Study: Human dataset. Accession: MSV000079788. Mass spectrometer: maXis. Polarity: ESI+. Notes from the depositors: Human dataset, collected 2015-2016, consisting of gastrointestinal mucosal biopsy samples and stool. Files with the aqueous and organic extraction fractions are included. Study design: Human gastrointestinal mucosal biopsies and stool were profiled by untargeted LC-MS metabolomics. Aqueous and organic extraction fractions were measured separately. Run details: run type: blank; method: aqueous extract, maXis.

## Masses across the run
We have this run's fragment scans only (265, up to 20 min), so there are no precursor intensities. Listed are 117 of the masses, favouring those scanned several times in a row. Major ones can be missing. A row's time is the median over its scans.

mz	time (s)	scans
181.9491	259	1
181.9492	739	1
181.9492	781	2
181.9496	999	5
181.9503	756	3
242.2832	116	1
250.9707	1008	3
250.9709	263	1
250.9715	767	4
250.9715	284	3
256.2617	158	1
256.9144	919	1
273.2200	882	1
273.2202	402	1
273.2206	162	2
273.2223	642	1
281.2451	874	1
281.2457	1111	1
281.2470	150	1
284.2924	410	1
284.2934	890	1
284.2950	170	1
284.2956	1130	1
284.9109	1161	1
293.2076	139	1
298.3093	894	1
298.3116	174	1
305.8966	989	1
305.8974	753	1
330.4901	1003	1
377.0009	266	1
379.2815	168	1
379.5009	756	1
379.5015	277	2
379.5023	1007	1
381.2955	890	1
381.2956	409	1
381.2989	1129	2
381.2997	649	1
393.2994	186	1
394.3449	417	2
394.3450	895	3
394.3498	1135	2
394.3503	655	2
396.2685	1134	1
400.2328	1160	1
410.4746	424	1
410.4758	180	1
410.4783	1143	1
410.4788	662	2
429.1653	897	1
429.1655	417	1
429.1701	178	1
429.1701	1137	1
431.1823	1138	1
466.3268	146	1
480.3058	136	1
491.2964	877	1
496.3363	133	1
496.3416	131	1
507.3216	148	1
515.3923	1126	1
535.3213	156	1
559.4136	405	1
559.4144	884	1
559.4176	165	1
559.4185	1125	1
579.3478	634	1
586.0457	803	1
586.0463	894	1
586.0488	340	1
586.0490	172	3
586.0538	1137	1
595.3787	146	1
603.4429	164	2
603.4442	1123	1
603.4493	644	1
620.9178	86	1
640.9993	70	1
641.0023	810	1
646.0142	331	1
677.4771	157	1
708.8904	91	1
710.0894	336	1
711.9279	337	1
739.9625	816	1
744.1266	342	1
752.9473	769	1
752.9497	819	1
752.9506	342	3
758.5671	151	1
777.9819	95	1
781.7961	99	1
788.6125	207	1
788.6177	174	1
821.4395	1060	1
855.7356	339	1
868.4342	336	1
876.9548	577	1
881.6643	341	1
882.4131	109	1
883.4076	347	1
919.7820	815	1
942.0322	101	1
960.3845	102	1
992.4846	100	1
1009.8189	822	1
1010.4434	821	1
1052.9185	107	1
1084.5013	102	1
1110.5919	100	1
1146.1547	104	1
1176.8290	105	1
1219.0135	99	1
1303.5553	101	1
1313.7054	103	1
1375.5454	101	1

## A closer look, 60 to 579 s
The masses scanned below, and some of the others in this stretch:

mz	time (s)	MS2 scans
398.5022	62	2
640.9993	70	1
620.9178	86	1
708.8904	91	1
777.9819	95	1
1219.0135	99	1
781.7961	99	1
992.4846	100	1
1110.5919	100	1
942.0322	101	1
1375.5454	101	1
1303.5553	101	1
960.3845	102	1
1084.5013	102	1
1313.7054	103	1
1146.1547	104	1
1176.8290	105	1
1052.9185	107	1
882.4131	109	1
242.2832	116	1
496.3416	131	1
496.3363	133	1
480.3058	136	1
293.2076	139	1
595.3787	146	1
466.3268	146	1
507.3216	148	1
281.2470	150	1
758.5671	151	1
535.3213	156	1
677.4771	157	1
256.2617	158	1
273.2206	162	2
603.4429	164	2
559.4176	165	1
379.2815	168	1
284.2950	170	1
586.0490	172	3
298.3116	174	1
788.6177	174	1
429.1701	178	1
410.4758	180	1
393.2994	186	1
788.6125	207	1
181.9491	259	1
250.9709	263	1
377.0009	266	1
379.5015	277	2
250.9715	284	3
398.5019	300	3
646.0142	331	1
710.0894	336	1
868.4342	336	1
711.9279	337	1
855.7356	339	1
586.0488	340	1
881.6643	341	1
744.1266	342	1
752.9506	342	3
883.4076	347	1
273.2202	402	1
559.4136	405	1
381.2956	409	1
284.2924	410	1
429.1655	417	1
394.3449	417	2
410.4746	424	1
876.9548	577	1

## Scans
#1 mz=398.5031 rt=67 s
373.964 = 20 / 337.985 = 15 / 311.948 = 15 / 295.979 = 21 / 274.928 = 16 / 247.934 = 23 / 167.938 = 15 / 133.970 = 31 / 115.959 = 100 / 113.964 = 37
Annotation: Reads as inorganic or metal-containing ion. A better scan would help confirm this.

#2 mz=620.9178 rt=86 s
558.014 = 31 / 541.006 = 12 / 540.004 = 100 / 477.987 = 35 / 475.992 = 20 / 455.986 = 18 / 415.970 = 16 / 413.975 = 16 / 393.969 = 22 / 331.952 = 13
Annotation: Reads as inorganic or metal-containing ion.

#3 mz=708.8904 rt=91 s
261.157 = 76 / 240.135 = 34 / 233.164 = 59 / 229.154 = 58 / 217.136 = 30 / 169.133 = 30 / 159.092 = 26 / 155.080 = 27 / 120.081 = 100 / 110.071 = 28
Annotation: By mass alone: 120.081 C8H10N+. Possible markers: 120.081 (phenylalanine immonium).

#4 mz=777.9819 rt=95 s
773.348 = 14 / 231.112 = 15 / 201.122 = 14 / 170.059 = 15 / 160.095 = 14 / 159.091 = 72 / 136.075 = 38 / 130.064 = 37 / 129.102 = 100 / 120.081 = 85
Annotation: By mass alone: 120.081 C8H10N+. Possible markers: 120.081 (phenylalanine immonium).

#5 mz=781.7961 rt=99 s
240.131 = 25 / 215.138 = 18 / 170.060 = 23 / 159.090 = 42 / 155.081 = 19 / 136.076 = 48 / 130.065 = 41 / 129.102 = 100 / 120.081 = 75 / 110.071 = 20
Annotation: By mass alone: 136.076 C8H10NO+, 130.065 C9H8N+, 120.081 C8H10N+. Possible markers: 136.076 (tyrosine immonium), 130.065 (indole methylene), 120.081 (phenylalanine immonium).

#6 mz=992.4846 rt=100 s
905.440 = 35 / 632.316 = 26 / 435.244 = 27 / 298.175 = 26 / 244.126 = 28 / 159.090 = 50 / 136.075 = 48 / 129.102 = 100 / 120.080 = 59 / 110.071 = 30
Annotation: By mass alone: 120.080 C8H10N+. Possible markers: 120.080 (phenylalanine immonium).

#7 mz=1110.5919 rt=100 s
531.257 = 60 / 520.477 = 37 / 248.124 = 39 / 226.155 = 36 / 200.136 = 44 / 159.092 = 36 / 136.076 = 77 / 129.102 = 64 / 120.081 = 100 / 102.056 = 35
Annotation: By mass alone: 120.081 C8H10N+, 102.056 C4H8NO2+. Possible markers: 120.081 (phenylalanine immonium).

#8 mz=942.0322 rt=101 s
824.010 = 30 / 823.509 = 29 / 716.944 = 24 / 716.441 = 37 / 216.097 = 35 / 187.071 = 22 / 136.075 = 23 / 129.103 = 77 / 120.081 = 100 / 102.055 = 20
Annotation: By mass alone: 120.081 C8H10N+, 102.055 C4H8NO2+. Possible markers: 120.081 (phenylalanine immonium).

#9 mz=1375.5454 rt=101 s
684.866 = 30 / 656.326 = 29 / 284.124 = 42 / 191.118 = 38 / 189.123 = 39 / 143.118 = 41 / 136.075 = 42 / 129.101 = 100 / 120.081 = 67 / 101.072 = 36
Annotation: By mass alone: 120.081 C8H10N+, 101.072 C4H9N2O+. Possible markers: 120.081 (phenylalanine immonium).

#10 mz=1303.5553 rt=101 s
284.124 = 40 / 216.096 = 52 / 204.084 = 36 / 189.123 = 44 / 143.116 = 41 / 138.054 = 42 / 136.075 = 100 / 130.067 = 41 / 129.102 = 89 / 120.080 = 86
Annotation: By mass alone: 120.080 C8H10N+. Possible markers: 120.080 (phenylalanine immonium).

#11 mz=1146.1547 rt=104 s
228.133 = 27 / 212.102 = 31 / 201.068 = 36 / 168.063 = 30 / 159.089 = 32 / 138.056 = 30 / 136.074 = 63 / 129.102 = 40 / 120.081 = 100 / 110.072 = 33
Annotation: By mass alone: 138.056 C7H8NO2+, 120.081 C8H10N+. Possible markers: 120.081 (phenylalanine immonium).

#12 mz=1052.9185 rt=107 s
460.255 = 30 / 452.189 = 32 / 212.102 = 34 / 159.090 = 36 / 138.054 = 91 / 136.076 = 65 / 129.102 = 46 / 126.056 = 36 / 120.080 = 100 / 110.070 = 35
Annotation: By mass alone: 136.076 C8H10NO+. Possible markers: 136.076 (tyrosine immonium).

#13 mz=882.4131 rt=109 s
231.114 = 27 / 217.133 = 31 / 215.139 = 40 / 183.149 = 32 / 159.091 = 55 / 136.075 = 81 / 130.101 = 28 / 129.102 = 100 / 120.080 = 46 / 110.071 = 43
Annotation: By mass alone: 120.080 C8H10N+. Possible markers: 120.080 (phenylalanine immonium).

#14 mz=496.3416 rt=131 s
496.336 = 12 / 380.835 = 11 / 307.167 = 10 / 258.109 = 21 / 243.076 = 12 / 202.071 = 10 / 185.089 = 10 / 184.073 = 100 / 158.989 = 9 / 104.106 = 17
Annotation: Ion formula probably C24H51NO7P+.
Peaks:
104.106: C5H14NO+
184.073: C5H15NO4P+
243.076: C11H16O4P+
258.109: C8H21NO6P+
307.167: C14H28O5P+
496.336: C24H51NO7P+ precursor

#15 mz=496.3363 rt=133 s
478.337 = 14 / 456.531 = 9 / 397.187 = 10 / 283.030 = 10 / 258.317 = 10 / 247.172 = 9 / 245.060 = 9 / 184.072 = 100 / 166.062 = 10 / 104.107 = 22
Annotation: LPC 16:0, C24H50NO7P, [M+H]+; lysophosphatidylcholine by its class-specific fragments.
Peaks:
104.107: C5H14NO+
166.062: C5H13NO3P+
184.072: C5H15NO4P+

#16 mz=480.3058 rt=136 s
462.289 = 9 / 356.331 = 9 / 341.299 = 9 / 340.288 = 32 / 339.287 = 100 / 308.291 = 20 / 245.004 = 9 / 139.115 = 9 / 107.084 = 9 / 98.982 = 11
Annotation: [M+H]+ of LPE 18:1, C23H46NO7P (rule-based lipid annotation). Double-bond position and branching are not determined.
Peaks:
339.287: C21H39O3+

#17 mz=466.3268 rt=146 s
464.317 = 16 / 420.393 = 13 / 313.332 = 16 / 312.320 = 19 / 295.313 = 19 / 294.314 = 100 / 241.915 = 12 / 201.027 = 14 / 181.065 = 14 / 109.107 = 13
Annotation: Ion formula probably C23H49NO6P+. Some main peaks are unassigned, so the spectrum may be mixed.

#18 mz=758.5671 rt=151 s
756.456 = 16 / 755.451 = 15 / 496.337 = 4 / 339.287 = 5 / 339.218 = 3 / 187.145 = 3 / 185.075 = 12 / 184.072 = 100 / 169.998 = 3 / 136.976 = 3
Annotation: Fragments are those of a phosphatidylcholine. Mass fits PC 34:2, C42H80NO8P, as [M+H]+. Only the total of carbons and double bonds is known.
Peaks:
184.072: C5H15NO4P+
339.287: C21H39O3+

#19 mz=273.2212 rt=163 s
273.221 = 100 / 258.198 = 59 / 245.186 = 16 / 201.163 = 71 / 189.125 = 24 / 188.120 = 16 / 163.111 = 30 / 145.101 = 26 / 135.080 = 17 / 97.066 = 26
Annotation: The ion is C19H29O+.
Peaks:
135.080: C9H11O+
145.101: C11H13+
163.111: C11H15O+
189.125: C13H17O+
201.163: C15H21+
273.221: C19H29O+ precursor

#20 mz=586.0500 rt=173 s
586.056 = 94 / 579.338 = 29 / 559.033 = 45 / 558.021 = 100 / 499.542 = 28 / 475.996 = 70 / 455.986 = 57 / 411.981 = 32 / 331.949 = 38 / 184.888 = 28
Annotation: Mass differences fit C2H4 to 558.021.

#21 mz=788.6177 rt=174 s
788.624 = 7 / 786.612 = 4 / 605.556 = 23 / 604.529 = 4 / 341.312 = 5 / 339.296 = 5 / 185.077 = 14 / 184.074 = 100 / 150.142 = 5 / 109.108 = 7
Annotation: PC 36:1, C44H86NO8P, [M+H]+; phosphatidylcholine by its class-specific fragments.
Peaks:
604.529: C38H70NO4+
605.556: C36H78O4P+

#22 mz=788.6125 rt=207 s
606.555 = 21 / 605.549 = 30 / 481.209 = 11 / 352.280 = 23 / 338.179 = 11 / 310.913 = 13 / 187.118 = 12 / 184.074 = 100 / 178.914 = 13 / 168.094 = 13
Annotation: Level 3: PC 36:1 | C44H86NO8P | [M+H]+.
Peaks:
184.074: C5H15NO4P+
605.549: C39H73O4+

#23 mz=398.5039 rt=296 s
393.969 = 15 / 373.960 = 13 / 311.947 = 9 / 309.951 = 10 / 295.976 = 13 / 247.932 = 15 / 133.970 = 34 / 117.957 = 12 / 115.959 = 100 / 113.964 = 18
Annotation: Reads as inorganic or metal-containing ion.

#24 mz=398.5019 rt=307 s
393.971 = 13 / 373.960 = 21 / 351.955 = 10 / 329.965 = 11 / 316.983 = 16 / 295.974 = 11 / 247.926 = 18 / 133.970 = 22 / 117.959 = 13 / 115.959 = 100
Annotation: Reads as inorganic or metal-containing ion.

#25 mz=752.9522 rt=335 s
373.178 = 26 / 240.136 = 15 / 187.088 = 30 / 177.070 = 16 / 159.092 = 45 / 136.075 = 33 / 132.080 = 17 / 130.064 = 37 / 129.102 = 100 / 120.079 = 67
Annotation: Not annotated.

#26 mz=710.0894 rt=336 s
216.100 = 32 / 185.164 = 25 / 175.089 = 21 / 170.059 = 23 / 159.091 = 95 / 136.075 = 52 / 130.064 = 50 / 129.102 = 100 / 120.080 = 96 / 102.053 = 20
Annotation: By mass alone: 120.080 C8H10N+. Possible markers: 120.080 (phenylalanine immonium).

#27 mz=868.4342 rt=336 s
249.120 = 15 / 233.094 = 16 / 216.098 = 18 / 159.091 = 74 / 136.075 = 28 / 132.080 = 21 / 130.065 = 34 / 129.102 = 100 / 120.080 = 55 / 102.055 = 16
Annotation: By mass alone: 130.065 C9H8N+, 120.080 C8H10N+, 102.055 C4H8NO2+. Possible markers: 130.065 (indole methylene), 120.080 (phenylalanine immonium).

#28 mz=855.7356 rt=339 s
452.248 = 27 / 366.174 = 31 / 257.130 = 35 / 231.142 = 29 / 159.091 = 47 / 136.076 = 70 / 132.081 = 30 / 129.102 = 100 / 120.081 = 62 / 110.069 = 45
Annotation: By mass alone: 136.076 C8H10NO+, 132.081 C9H10N+, 120.081 C8H10N+. Possible markers: 136.076 (tyrosine immonium), 120.081 (phenylalanine immonium).

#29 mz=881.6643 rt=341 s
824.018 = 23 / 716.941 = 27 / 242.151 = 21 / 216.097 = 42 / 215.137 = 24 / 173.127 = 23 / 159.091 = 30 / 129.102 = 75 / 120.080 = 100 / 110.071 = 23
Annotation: By mass alone: 120.080 C8H10N+. Possible markers: 120.080 (phenylalanine immonium).

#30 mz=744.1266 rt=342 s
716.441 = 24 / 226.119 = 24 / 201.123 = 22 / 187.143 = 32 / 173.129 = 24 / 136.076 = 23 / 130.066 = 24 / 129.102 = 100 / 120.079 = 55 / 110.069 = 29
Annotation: By mass alone: 136.076 C8H10NO+. Possible markers: 136.076 (tyrosine immonium).

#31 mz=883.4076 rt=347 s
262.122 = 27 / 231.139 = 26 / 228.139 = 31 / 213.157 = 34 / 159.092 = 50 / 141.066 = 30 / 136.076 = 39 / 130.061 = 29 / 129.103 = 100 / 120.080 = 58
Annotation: By mass alone: 136.076 C8H10NO+, 129.103 C6H13N2O+. Possible markers: 136.076 (tyrosine immonium).

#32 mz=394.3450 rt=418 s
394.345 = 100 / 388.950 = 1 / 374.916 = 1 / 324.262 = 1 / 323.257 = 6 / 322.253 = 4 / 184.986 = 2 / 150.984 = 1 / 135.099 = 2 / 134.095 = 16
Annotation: [M+H]+ of C28H43N; best candidate, uncertain: DODPA, CC(C)(C)CC(C)(C)c1ccc(Nc2ccc(C(C)(C)CC(C)(C)C)cc2)cc1.
Peaks:
134.095: C9H12N+
322.253: C23H32N+
394.345: C28H44N+ precursor
Chance of each structure for C28H43N [M+H]+:
DODPA, CC(C)(C)CC(C)(C)c1ccc(Nc2ccc(C(C)(C)CC(C)(C)C)cc2)cc1: 0.54
CCC(C)CC(C)(C)c1ccc(Nc2ccc(C(C)(C)CC(C)(C)C)cc2)cc1: 0.06
something else: 0.40

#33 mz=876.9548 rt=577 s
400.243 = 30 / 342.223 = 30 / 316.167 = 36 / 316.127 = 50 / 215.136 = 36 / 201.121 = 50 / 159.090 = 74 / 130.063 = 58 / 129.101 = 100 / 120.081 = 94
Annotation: By mass alone: 120.081 C8H10N+. Possible markers: 120.081 (phenylalanine immonium).

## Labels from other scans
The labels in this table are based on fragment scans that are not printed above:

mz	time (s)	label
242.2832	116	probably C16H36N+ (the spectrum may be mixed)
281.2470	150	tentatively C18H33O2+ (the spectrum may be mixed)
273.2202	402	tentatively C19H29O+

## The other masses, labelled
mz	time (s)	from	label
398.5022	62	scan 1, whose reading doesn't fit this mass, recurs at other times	unknown (perhaps background, or a peak's tail)
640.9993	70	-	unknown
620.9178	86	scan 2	probably an inorganic or metal-containing ion
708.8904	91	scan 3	unknown
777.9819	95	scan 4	unknown
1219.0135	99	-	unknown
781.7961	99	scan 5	unknown
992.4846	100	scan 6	unknown
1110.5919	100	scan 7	unknown
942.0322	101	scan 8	unknown
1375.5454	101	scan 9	unknown
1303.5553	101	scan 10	unknown
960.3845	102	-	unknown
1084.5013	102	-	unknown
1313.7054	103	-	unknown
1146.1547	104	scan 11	unknown
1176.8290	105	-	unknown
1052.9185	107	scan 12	unknown
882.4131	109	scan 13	unknown
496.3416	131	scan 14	tentatively C24H51NO7P+
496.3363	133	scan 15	LPC 16:0, C24H50NO7P [M+H]+
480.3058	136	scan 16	LPE 18:1, C23H46NO7P [M+H]+
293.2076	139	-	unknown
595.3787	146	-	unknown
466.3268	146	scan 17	tentatively C23H49NO6P+ (the spectrum may be mixed)
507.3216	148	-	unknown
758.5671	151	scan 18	PC 34:2, C42H80NO8P [M+H]+
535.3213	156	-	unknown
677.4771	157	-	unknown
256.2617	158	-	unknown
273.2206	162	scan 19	C19H29O+
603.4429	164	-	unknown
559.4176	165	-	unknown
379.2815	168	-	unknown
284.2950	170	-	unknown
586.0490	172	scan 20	unknown
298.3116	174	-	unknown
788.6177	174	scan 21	PC 36:1, C44H86NO8P [M+H]+
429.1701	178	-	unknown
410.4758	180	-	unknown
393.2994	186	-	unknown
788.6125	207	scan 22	PC 36:1, C44H86NO8P [M+H]+
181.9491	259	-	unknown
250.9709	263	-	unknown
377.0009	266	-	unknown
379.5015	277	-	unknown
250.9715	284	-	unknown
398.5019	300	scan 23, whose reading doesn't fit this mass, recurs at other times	unknown (perhaps background, or a peak's tail)
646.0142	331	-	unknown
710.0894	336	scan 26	unknown
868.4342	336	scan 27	unknown
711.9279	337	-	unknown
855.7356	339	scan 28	unknown
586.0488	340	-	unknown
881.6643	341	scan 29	unknown
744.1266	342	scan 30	unknown
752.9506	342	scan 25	unknown
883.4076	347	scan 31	unknown
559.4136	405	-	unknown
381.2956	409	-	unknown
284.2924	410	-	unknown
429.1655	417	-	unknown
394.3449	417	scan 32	tentatively DODPA, C28H43N [M+H]+, usually a lab contaminant
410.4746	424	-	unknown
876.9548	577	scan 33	unknown